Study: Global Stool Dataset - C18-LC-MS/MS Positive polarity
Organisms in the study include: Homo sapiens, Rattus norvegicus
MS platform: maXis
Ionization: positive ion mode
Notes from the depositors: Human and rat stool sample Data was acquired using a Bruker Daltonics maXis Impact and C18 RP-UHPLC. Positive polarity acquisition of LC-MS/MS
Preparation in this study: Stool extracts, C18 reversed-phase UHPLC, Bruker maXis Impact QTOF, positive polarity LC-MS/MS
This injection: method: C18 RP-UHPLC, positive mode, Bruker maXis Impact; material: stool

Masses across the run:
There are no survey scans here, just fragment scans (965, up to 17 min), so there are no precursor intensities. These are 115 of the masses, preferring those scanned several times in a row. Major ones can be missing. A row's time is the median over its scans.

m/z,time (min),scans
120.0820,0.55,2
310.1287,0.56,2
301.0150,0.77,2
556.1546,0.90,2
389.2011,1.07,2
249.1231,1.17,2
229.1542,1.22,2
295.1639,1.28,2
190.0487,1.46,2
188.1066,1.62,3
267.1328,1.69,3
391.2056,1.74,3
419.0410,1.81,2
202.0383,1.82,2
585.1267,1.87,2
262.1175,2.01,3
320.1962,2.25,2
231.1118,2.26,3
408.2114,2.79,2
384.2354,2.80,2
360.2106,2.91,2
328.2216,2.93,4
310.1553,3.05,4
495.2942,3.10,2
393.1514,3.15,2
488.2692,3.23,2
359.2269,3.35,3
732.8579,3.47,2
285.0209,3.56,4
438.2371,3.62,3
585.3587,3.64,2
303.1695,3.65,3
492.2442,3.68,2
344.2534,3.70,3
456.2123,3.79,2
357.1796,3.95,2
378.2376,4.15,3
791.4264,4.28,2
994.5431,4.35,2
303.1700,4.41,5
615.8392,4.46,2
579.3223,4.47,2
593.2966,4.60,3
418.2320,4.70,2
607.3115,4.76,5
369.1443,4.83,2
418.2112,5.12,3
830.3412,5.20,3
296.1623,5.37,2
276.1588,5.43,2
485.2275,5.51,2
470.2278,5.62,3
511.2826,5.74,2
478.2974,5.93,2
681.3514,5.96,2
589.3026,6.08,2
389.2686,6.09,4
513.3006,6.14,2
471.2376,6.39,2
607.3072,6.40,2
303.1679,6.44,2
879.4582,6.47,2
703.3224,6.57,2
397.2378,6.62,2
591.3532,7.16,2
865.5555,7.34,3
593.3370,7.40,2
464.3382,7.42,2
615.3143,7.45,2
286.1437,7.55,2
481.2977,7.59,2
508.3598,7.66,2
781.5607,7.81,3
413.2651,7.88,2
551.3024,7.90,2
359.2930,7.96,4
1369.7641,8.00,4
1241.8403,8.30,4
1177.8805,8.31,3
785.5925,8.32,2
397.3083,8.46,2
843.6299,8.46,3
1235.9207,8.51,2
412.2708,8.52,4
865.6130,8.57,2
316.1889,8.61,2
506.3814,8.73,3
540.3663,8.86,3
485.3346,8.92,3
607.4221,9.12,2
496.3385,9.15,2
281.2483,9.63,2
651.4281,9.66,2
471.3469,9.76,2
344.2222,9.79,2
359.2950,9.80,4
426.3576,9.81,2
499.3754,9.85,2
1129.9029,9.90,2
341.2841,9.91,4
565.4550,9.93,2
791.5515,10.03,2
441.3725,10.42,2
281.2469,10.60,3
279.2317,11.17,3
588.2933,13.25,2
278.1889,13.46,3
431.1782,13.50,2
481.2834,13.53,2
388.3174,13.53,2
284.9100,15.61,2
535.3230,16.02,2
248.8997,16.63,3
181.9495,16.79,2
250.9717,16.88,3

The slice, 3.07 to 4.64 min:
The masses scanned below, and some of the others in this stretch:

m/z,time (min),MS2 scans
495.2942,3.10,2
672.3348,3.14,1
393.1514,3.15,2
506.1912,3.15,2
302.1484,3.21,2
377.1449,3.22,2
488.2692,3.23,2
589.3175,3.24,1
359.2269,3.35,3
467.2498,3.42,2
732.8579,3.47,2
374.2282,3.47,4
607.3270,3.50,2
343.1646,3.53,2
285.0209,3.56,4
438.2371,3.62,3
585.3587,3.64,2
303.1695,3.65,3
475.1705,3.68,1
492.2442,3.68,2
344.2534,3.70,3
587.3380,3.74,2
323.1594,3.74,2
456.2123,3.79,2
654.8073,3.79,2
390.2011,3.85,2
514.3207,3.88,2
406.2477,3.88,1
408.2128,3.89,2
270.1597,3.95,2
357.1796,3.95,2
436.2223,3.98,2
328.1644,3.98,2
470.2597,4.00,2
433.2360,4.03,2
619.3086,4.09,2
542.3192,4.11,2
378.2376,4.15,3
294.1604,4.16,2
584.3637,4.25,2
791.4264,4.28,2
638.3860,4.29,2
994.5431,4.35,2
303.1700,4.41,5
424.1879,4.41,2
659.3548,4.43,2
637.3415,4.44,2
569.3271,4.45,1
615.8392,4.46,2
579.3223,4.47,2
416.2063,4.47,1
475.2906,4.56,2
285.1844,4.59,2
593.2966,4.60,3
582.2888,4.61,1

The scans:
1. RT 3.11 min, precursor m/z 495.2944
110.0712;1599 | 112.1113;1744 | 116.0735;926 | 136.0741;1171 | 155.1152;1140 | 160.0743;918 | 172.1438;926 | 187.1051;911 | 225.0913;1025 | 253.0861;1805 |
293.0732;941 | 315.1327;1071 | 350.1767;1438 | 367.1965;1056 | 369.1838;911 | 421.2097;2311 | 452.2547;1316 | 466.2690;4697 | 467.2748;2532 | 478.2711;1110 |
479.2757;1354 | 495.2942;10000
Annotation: Ion C28H39N4O4+, likely [M+H]+ of C28H38N4O4; structure open. A better scan would help confirm this.
Ranked candidates for C28H38N4O4 [M+H]+: O=C1CC2NCCCNCCCCN(CCCN1)C(=O)CCc1ccc(O)c(c1)Oc1ccc2cc1 (in silico): 11% | O=C1CC2NCCCNCCCCN(CCCN1)C(=O)C(Cc1ccc(O)cc1)c1cc2ccc1O (in silico): 3% | something else: 86%
Assigned peaks: 110.0712 C5H8N3+ | 112.1113 C7H14N+ | 136.0741 C8H10NO+ | 160.0743 C10H10NO+ | 172.1438 C8H18N3O+ | 187.1051 C8H15N2O3+ | 225.0913 C15H13O2+ | 253.0861 C16H13O3+ | 315.1327 C17H19N2O4+ | 367.1965 C22H27N2O3+ | 369.1838 C26H25O2+ | 421.2097 C25H29N2O4+ (C3H10N2 lost) | 452.2547 C26H34N3O4+ (C2H5N lost) | 466.2690 C27H36N3O4+ (CH3N lost) | 478.2711 C28H36N3O4+ (NH3 lost) | 495.2942 C28H39N4O4+ precursor

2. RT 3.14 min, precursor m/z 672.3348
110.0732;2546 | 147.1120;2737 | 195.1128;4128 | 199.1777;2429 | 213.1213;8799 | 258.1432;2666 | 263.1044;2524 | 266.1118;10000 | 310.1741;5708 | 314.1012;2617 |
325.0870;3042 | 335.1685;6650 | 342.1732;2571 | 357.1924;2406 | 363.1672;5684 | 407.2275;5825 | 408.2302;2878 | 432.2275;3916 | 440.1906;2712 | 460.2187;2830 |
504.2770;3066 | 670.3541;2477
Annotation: No confident match or formula.

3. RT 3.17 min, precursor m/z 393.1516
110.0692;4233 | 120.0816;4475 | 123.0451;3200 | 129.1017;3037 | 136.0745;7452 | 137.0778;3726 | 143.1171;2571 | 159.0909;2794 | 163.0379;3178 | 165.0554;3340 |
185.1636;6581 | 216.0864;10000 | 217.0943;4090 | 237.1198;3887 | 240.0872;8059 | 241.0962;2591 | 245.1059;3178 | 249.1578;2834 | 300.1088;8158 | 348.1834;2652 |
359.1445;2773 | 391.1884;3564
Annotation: Tentative composition C16H21N6O6+. A better scan would help confirm this.
Ranked candidates for C16H20N6O6 [M+H]+: COC(=O)NC(C(=O)OC)C(O)Cc1c(C)nc2n(C)c3nc[nH]c3c(=O)n12: 25% | something else: 75%
Assigned peaks: 110.0692 C5H8N3+ | 120.0816 C8H10N+ | 123.0451 C7H7O2+ | 129.1017 C6H13N2O+ | 136.0745 C8H10NO+ | 143.1171 C7H15N2O+ | 159.0909 C10H11N2+ | 163.0379 C9H7O3+ | 165.0554 C9H9O3+ | 241.0962 C14H13N2O2+ | 249.1578 C14H21N2O2+ | 300.1088 C14H14N5O3+ (C2H7NO3 lost)

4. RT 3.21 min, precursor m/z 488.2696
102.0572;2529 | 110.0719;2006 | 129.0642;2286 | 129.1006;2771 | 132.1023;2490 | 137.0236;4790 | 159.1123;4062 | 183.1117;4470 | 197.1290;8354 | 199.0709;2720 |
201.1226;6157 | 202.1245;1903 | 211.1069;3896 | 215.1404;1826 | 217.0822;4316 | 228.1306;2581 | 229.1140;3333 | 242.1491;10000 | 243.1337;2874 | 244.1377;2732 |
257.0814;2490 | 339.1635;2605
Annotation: Ion C21H38N5O8+, likely [M+H]+ of C21H37N5O8; structure open. A better scan would help confirm this.
Assigned peaks: 110.0719 C5H8N3+ | 129.0642 C5H9N2O2+ | 129.1006 C6H13N2O+ | 132.1023 C6H14NO2+ | 137.0236 C7H5O3+ | 159.1123 C7H15N2O2+ | 183.1117 C9H15N2O2+ | 197.1290 C10H17N2O2+ | 199.0709 C8H11N2O4+ | 201.1226 C9H17N2O3+ | 211.1069 C10H15N2O3+ | 217.0822 C8H13N2O5+ | 228.1306 C5H18N5O5+ | 229.1140 C5H17N4O6+ | 242.1491 C11H20N3O3+ | 243.1337 C11H19N2O4+ | 244.1377 C9H18N5O3+ | 339.1635 C15H23N4O5+

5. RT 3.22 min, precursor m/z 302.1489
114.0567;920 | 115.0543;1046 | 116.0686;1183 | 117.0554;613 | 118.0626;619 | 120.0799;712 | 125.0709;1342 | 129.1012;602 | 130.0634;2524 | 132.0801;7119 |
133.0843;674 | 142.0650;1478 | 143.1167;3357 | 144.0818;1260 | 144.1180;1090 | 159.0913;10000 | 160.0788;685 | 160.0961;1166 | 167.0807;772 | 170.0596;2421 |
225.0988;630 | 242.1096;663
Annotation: Likely trp-pro, NC(Cc1c[nH]c2ccccc12)C(=O)N1CCCC1C(=O)O or a close isomer (C16H19N3O3, [M+H]+). Likely class: Carboxylic acids and derivatives.
Assigned peaks: 115.0543 C9H7+ | 116.0686 C5H10NO2+ | 117.0554 C5H9O3+ | 120.0799 C8H10N+ | 125.0709 C6H9N2O+ | 129.1012 C6H13N2O+ | 130.0634 C9H8N+ | 132.0801 C9H10N+ | 142.0650 C10H8N+ | 143.1167 C7H15N2O+ | 144.0818 C10H10N+ | 159.0913 C10H11N2+ | 167.0807 C8H11N2O2+ | 170.0596 C11H8NO+ | 225.0988 C14H13N2O+ (C2H7NO2 lost)

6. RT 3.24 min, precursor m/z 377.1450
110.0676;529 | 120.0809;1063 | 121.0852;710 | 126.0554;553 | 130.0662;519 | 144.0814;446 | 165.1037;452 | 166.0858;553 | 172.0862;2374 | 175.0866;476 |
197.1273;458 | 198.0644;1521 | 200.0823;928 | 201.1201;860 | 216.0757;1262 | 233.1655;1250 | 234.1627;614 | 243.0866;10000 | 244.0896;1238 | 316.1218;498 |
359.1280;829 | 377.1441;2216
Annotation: [M+H]+ of C17H20N4O6, probably Riboflavin, Cc1cc2nc3c(=O)[nH]c(=O)nc-3n(CC(O)C(O)C(O)CO)c2cc1C. Likely class: Pteridines and derivatives.
Ranked candidates for C17H20N4O6 [M+H]+: Riboflavin, Cc1cc2nc3c(=O)[nH]c(=O)nc-3n(CC(O)C(O)C(O)CO)c2cc1C: 77% | Cc1cc2nc(-c3nnco3)c(=O)n(CC(O)C(O)C(O)CO)c2cc1C: 6% | Cc1cc2nc3[nH]c(=O)n(CC(O)C(O)C(O)CO)c(=O)c3nc2cc1C: 5% | something else: 12%
Assigned peaks: 120.0809 C8H10N+ | 121.0852 C5H13O3+ | 126.0554 C6H8NO2+ | 130.0662 C9H8N+ | 144.0814 C10H10N+ | 166.0858 C9H12NO2+ | 172.0862 C10H10N3+ | 175.0866 C10H11N2O+ | 197.1273 C10H17N2O2+ | 198.0644 C11H8N3O+ | 216.0757 C11H10N3O2+ | 233.1655 C14H21N2O+ | 377.1441 C17H21N4O6+ precursor

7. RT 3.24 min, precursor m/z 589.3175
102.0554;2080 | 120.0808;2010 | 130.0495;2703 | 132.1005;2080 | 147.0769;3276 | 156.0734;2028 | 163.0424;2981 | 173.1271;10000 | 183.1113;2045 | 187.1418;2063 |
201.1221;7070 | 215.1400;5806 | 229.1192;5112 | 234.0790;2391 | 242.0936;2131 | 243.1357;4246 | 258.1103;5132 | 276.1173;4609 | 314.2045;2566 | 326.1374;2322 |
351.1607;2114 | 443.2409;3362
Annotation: Fragments with one fitting formula: 120.0808 C8H10N+, 102.0554 C4H8NO2+. Possible markers: 120.0808 (phenylalanine immonium).

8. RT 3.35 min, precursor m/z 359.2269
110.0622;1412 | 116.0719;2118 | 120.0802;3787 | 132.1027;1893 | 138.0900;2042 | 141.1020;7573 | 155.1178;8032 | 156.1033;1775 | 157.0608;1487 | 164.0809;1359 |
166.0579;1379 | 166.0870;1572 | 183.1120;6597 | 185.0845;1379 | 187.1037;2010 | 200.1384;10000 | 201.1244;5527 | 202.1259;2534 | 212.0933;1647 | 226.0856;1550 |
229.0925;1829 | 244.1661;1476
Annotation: Tentatively Asn-Ile-Leu, CCC(C)C(NC(=O)C(N)CC(N)=O)C(=O)NC(CC(C)C)C(=O)O or a related isomer (C16H30N4O5, [M+H]+). Likely class: Polypeptides.
Assigned peaks: 116.0719 C5H10NO2+ | 120.0802 C8H10N+ | 132.1027 C6H14NO2+ | 138.0900 C8H12NO+ | 141.1020 C7H13N2O+ | 155.1178 C8H15N2O+ | 157.0608 C6H9N2O3+ | 164.0809 C8H10N3O+ | 166.0870 C9H12NO2+ | 183.1120 C9H15N2O2+ | 200.1384 C9H18N3O2+ | 229.0925 C8H13N4O4+ | 244.1661 C11H22N3O3+

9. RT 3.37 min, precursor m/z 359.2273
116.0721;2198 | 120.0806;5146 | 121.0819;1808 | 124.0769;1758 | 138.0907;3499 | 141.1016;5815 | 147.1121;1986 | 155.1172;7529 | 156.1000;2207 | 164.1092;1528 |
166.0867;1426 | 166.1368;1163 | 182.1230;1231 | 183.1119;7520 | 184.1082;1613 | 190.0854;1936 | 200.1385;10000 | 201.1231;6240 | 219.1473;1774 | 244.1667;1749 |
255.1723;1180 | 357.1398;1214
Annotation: Tentatively Asn-Ile-Leu, CCC(C)C(NC(=O)C(N)CC(N)=O)C(=O)NC(CC(C)C)C(=O)O or a related isomer (C16H30N4O5, [M+H]+).
Assigned peaks: 120.0806 C8H10N+ | 124.0769 C7H10NO+ | 138.0907 C8H12NO+ | 141.1016 C7H13N2O+ | 147.1121 C6H15N2O2+ | 155.1172 C8H15N2O+ | 166.0867 C9H12NO2+ | 183.1119 C9H15N2O2+ | 184.1082 C8H14N3O2+ | 190.0854 C11H12NO2+ | 200.1385 C9H18N3O2+ | 201.1231 C9H17N2O3+ | 219.1473 C13H19N2O+

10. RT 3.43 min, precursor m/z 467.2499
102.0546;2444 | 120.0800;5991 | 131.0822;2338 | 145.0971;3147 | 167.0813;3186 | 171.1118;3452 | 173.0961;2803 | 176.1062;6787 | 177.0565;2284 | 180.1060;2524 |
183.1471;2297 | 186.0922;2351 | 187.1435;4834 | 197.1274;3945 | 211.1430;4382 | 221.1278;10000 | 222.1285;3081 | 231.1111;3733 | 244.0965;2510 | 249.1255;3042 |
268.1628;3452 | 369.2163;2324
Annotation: Ion C22H35N4O7+, likely [M+H]+ of C22H34N4O7; structure open. A better scan would help confirm this.
Assigned peaks: 102.0546 C4H8NO2+ | 120.0800 C8H10N+ | 131.0822 C5H11N2O2+ | 145.0971 C6H13N2O2+ | 167.0813 C8H11N2O2+ | 171.1118 C8H15N2O2+ | 173.0961 C12H13O+ | 176.1062 C11H14NO+ | 183.1471 C10H19N2O+ | 186.0922 C12H12NO+ | 187.1435 C9H19N2O2+ | 197.1274 C10H17N2O2+ | 211.1430 C11H19N2O2+ | 221.1278 C12H17N2O2+ | 231.1111 C13H15N2O2+ | 244.0965 C14H14NO3+ | 249.1255 C18H17O+ | 268.1628 C13H22N3O3+

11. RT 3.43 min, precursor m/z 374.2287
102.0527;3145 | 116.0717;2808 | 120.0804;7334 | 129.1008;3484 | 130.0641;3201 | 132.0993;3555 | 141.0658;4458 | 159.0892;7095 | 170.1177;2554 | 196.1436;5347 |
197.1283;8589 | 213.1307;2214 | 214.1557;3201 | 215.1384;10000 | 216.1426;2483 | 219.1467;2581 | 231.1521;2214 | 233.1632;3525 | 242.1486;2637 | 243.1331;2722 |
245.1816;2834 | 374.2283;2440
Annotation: Tentative composition C17H32N3O6+. A better scan would help confirm this.
Ranked candidates for C17H31N3O6 [M+H]+: Glu-Leu-Leu, CC(C)CC(NC(=O)C(CC(C)C)NC(=O)C(N)CCC(=O)O)C(=O)O: 6% | Glu-Leu-Ile, CCC(C)C(NC(=O)C(CC(C)C)NC(=O)C(N)CCC(=O)O)C(=O)O: 4% | CC(C)CC(NC(=O)C(CC(C)C)NC(=O)CCC(N)C(=O)O)C(=O)O: 4% | Glu-Ile-Leu, CCC(C)C(NC(=O)C(N)CCC(=O)O)C(=O)NC(CC(C)C)C(=O)O: 4% | something else: 82%
Assigned peaks: 102.0527 C4H8NO2+ | 116.0717 C5H10NO2+ | 120.0804 C8H10N+ | 129.1008 C6H13N2O+ | 130.0641 C9H8N+ | 141.0658 C6H9N2O2+ | 170.1177 C9H16NO2+ | 196.1436 C10H18N3O+ | 197.1283 C10H17N2O2+ | 215.1384 C10H19N2O3+ | 233.1632 C14H21N2O+ | 242.1486 C11H20N3O3+ | 243.1331 C11H19N2O4+ | 374.2283 C17H32N3O6+ precursor

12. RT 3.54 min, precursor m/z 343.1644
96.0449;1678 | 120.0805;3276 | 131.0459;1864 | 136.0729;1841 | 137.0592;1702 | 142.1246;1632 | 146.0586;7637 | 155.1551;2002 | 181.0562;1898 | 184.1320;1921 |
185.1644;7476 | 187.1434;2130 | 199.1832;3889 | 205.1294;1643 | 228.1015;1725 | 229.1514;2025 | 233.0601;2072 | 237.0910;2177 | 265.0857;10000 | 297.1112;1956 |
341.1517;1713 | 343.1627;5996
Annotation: Ion C19H23N2O4+, likely [M+H]+ of C19H22N2O4; structure open. A better scan would help confirm this.
Assigned peaks: 96.0449 C5H6NO+ | 120.0805 C8H10N+ | 131.0459 C4H7N2O3+ | 137.0592 C8H9O2+ | 146.0586 C9H8NO+ | 184.1320 C10H18NO2+ | 228.1015 C14H14NO2+ | 233.0601 C16H9O2+ | 237.0910 C16H13O2+ | 265.0857 C17H13O3+ | 297.1112 C18H17O4+ (CH6N2 lost) | 343.1627 C19H23N2O4+ precursor

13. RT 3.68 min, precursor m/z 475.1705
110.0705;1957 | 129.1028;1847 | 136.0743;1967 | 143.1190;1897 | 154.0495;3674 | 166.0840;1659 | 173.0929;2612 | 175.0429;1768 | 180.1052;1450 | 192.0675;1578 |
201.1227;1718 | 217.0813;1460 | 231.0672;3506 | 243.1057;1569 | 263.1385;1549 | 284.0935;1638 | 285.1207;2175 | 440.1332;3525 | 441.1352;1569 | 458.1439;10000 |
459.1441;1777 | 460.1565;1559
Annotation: Neutral losses: NH3 to 458.1439, H2O + NH3 to 440.1332. Tentative formulas, best first: C23H27N2O9+, score 0.61; C21H28N2NaO9+, score 0.09. Assuming C23H27N2O9+: peaks explained: 458.1439 C23H24NO9+, 440.1332 C23H22NO8+, 285.1207 C16H17N2O3+, 263.1385 C14H19N2O3+, 243.1057 C8H19O8+, 217.0813 C8H13N2O5+, 201.1227 C9H17N2O3+, 173.0929 C7H13N2O3+, 166.0840 C9H12NO2+, 154.0495 C7H8NO3+, 143.1190 C7H15N2O+, 136.0743 C8H10NO+, 129.1028 C6H13N2O+.

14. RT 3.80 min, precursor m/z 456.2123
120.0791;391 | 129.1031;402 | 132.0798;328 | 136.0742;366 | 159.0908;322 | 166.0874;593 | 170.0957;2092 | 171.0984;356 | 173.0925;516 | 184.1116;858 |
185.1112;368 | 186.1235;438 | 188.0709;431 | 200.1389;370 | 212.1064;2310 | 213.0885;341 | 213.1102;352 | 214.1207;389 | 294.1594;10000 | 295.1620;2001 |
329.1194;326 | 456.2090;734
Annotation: Neutral losses: C6H10O5 to 294.1594. Tentative formulas, best first: C24H30N3O6+, score 0.25.

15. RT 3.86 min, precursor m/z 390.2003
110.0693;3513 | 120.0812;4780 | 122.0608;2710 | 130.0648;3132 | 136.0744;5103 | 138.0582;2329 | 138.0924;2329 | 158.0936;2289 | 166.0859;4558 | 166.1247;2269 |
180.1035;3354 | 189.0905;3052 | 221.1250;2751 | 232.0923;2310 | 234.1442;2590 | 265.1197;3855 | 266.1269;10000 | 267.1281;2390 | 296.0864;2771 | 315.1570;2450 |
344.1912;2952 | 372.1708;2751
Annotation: Neutral losses: CH2O2 to 344.1912. Fragments with one fitting formula: 138.0924 C8H12NO+.

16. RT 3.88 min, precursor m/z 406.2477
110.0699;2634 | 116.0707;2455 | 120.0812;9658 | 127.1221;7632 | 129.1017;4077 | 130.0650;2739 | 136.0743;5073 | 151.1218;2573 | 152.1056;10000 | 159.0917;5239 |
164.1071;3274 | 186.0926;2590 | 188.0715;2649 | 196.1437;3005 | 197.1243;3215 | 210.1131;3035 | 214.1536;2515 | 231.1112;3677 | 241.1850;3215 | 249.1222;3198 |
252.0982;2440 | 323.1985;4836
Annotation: Fragments with one fitting formula: 127.1221 C7H15N2+, 116.0707 C5H10NO2+. Tentative formulas, best first: C25H32N3O2+, score 0.45.

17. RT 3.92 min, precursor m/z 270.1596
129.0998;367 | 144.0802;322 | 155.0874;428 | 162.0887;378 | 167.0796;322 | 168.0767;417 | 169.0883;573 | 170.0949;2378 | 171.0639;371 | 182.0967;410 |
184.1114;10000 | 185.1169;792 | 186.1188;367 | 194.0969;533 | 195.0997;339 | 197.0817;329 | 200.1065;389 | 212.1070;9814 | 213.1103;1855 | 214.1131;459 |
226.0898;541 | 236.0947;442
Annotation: Ion C16H20N3O+, likely [M+H]+ of C16H19N3O; structure open.
Assigned peaks: 170.0949 C12H12N+ | 182.0967 C13H12N+ (C3H8N2O lost) | 184.1114 C13H14N+ (C3H6N2O lost) | 194.0969 C14H12N+ (C2H8N2O lost) | 212.1070 C14H14NO+ (C2H6N2 lost)

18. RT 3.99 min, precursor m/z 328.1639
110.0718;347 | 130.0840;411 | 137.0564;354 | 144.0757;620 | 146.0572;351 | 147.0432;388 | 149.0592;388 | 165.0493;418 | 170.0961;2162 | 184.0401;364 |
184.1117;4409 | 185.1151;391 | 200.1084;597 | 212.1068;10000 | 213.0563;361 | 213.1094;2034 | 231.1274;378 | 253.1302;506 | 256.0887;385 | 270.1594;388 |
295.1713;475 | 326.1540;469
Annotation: Tentative composition C18H22N3O3+. A better scan would help confirm this.
Assigned peaks: 130.0840 C6H12NO2+ | 144.0757 C5H10N3O2+ | 170.0961 C12H12N+ | 184.1117 C13H14N+ | 200.1084 C13H14NO+ | 212.1068 C14H14NO+ | 253.1302 C16H17N2O+ (C2H5NO2 lost)

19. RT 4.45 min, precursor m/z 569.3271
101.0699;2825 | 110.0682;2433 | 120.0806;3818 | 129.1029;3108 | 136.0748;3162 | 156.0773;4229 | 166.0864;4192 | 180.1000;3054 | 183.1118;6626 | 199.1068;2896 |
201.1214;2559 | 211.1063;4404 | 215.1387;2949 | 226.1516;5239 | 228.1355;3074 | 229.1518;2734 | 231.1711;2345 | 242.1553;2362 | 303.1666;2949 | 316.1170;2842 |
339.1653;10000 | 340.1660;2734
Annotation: Ion C26H45N6O8+, likely [M+H]+ of C26H44N6O8; structure open. A better scan would help confirm this.
Ranked candidates for C26H44N6O8 [M+H]+: CCC(C)C(NC(=O)C(CCC(N)=O)NC(=O)C(NC(=O)C1CCC(=O)N1)C(C)C)C(=O)NC(C(=O)O)C(C)C (in silico): 7% | CC(C)CC(NC(=O)C(CCC(N)=O)NC(=O)C(NC(=O)C1CCC(=O)N1)C(C)C)C(=O)NC(C(=O)O)C(C)C (in silico): 3% | something else: 90%
Assigned peaks: 101.0699 C4H9N2O+ | 120.0806 C8H10N+ | 129.1029 C6H13N2O+ | 136.0748 C8H10NO+ | 166.0864 C9H12NO2+ | 180.1000 C10H14NO2+ | 183.1118 C9H15N2O2+ | 199.1068 C9H15N2O3+ | 201.1214 C9H17N2O3+ | 211.1063 C10H15N2O3+ | 215.1387 C10H19N2O3+ | 229.1518 C11H21N2O3+ | 242.1553 C16H20NO+ | 339.1653 C15H23N4O5+

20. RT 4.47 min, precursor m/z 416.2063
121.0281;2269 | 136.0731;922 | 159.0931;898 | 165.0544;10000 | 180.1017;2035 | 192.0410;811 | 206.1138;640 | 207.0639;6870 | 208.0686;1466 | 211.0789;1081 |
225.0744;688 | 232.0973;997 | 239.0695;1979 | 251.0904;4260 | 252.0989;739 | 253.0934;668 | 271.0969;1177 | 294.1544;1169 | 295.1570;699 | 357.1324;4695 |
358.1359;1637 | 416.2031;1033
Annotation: Tentative composition C23H30NO6+.
Assigned peaks: 121.0281 C7H5O2+ | 165.0544 C9H9O3+ | 180.1017 C10H14NO2+ | 207.0639 C11H11O4+ | 225.0744 C11H13O5+ | 232.0973 C13H14NO3+ | 239.0695 C15H11O3+ | 251.0904 C13H15O5+ | 252.0989 C16H14NO2+ | 271.0969 C16H15O4+ | 357.1324 C20H21O6+ (C3H9N lost)

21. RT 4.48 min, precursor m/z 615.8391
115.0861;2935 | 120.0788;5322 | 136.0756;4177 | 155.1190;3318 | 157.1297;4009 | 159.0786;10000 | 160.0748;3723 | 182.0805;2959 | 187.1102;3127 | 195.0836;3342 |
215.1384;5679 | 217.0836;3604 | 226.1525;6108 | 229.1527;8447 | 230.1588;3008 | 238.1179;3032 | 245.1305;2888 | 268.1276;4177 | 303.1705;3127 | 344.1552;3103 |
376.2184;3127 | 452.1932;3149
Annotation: Fragments with one fitting formula: 155.1190 C8H15N2O+, 115.0861 C5H11N2O+.

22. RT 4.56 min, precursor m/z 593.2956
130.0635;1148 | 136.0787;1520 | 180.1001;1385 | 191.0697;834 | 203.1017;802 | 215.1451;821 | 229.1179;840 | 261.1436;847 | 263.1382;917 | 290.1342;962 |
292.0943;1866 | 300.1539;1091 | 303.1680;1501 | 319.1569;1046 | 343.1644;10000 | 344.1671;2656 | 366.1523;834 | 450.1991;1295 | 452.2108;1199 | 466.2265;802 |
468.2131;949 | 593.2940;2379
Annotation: Tentative composition C32H41N4O7+. A better scan would help confirm this.
Assigned peaks: 130.0635 C9H8N+ | 180.1001 C10H14NO2+ | 191.0697 C11H11O3+ | 203.1017 C8H15N2O4+ | 229.1179 C10H17N2O4+ | 261.1436 C11H21N2O5+ | 263.1382 C14H19N2O3+ | 300.1539 C13H22N3O5+ | 366.1523 C18H24NO7+ | 450.1991 C25H28N3O5+ | 452.2108 C25H30N3O5+ | 466.2265 C26H32N3O5+ | 593.2940 C32H41N4O7+ precursor

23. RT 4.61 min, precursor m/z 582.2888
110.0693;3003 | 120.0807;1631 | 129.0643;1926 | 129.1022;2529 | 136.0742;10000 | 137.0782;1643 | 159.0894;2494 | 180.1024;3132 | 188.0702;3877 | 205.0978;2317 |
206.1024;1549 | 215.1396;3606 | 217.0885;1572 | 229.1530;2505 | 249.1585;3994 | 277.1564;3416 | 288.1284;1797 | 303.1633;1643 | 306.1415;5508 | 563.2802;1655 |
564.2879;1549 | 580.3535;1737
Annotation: Ion C30H40N5O7+, likely [M+H]+ of C30H39N5O7; structure open. Likely class: Polypeptides. A better scan would help confirm this.
Ranked candidates for C30H39N5O7 [M+H]+: CCC(C)C(NC(=O)C(N)Cc1ccc(O)cc1)C(=O)NC(C(=O)NC(Cc1c[nH]c2ccccc12)C(=O)O)C(C)O (in silico): 8% | CC(C)CC(NC(=O)C(N)Cc1ccc(O)cc1)C(=O)NC(C(=O)NC(Cc1c[nH]c2ccccc12)C(=O)O)C(C)O (in silico): 5% | something else: 87%
Assigned peaks: 110.0693 C5H8N3+ | 120.0807 C8H10N+ | 129.0643 C5H9N2O2+ | 129.1022 C6H13N2O+ | 136.0742 C8H10NO+ | 159.0894 C10H11N2+ | 180.1024 C10H14NO2+ | 188.0702 C11H10NO2+ | 205.0978 C11H13N2O2+ | 229.1530 C11H21N2O3+ | 249.1585 C14H21N2O2+ | 288.1284 C10H18N5O5+ | 303.1633 C12H23N4O5+

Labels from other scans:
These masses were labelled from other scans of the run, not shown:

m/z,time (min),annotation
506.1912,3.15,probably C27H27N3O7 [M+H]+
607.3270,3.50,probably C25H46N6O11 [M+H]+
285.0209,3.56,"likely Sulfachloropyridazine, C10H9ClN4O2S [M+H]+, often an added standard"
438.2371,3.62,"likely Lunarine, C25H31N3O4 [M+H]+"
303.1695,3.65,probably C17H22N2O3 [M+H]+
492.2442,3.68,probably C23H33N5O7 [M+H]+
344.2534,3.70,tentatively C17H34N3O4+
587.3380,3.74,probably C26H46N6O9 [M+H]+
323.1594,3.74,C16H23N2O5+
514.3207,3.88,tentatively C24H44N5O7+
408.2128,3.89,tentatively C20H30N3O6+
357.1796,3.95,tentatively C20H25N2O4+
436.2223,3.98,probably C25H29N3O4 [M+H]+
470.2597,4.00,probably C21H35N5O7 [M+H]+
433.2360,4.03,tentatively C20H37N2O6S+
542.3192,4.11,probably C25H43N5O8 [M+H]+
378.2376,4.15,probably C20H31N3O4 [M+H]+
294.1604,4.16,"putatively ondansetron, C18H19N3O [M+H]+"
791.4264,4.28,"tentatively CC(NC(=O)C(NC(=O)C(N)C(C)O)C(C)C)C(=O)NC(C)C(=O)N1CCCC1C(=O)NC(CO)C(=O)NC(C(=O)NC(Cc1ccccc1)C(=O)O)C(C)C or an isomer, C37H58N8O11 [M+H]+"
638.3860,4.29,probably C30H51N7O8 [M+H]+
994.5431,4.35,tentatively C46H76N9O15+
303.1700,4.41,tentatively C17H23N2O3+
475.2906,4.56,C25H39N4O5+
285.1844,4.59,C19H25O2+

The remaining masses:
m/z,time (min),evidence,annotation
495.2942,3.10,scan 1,probably C28H38N4O4 [M+H]+
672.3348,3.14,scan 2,unknown
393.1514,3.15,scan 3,tentatively C16H21N6O6+
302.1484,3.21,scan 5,"likely trp-pro or an isomer, C16H19N3O3 [M+H]+"
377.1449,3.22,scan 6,"likely Riboflavin, C17H20N4O6 [M+H]+"
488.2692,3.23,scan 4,probably C21H37N5O8 [M+H]+
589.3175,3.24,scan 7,unknown
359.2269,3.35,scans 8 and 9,"tentatively Asn-Ile-Leu or an isomer, C16H30N4O5 [M+H]+"
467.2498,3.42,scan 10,probably C22H34N4O7 [M+H]+
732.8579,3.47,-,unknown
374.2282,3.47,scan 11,tentatively C17H32N3O6+
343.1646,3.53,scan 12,probably C19H22N2O4 [M+H]+
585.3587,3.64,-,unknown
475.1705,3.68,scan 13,unknown
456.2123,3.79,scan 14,unknown
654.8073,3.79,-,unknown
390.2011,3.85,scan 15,unknown
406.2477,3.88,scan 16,unknown
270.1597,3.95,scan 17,probably C16H19N3O [M+H]+
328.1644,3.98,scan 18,tentatively C18H22N3O3+
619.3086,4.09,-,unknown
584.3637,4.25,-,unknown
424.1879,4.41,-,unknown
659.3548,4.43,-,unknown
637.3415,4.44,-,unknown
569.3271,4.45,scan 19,probably C26H44N6O8 [M+H]+
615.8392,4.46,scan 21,unknown
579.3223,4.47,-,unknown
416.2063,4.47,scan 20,tentatively C23H30NO6+
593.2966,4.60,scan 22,tentatively C32H41N4O7+
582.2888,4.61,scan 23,probably C30H39N5O7 [M+H]+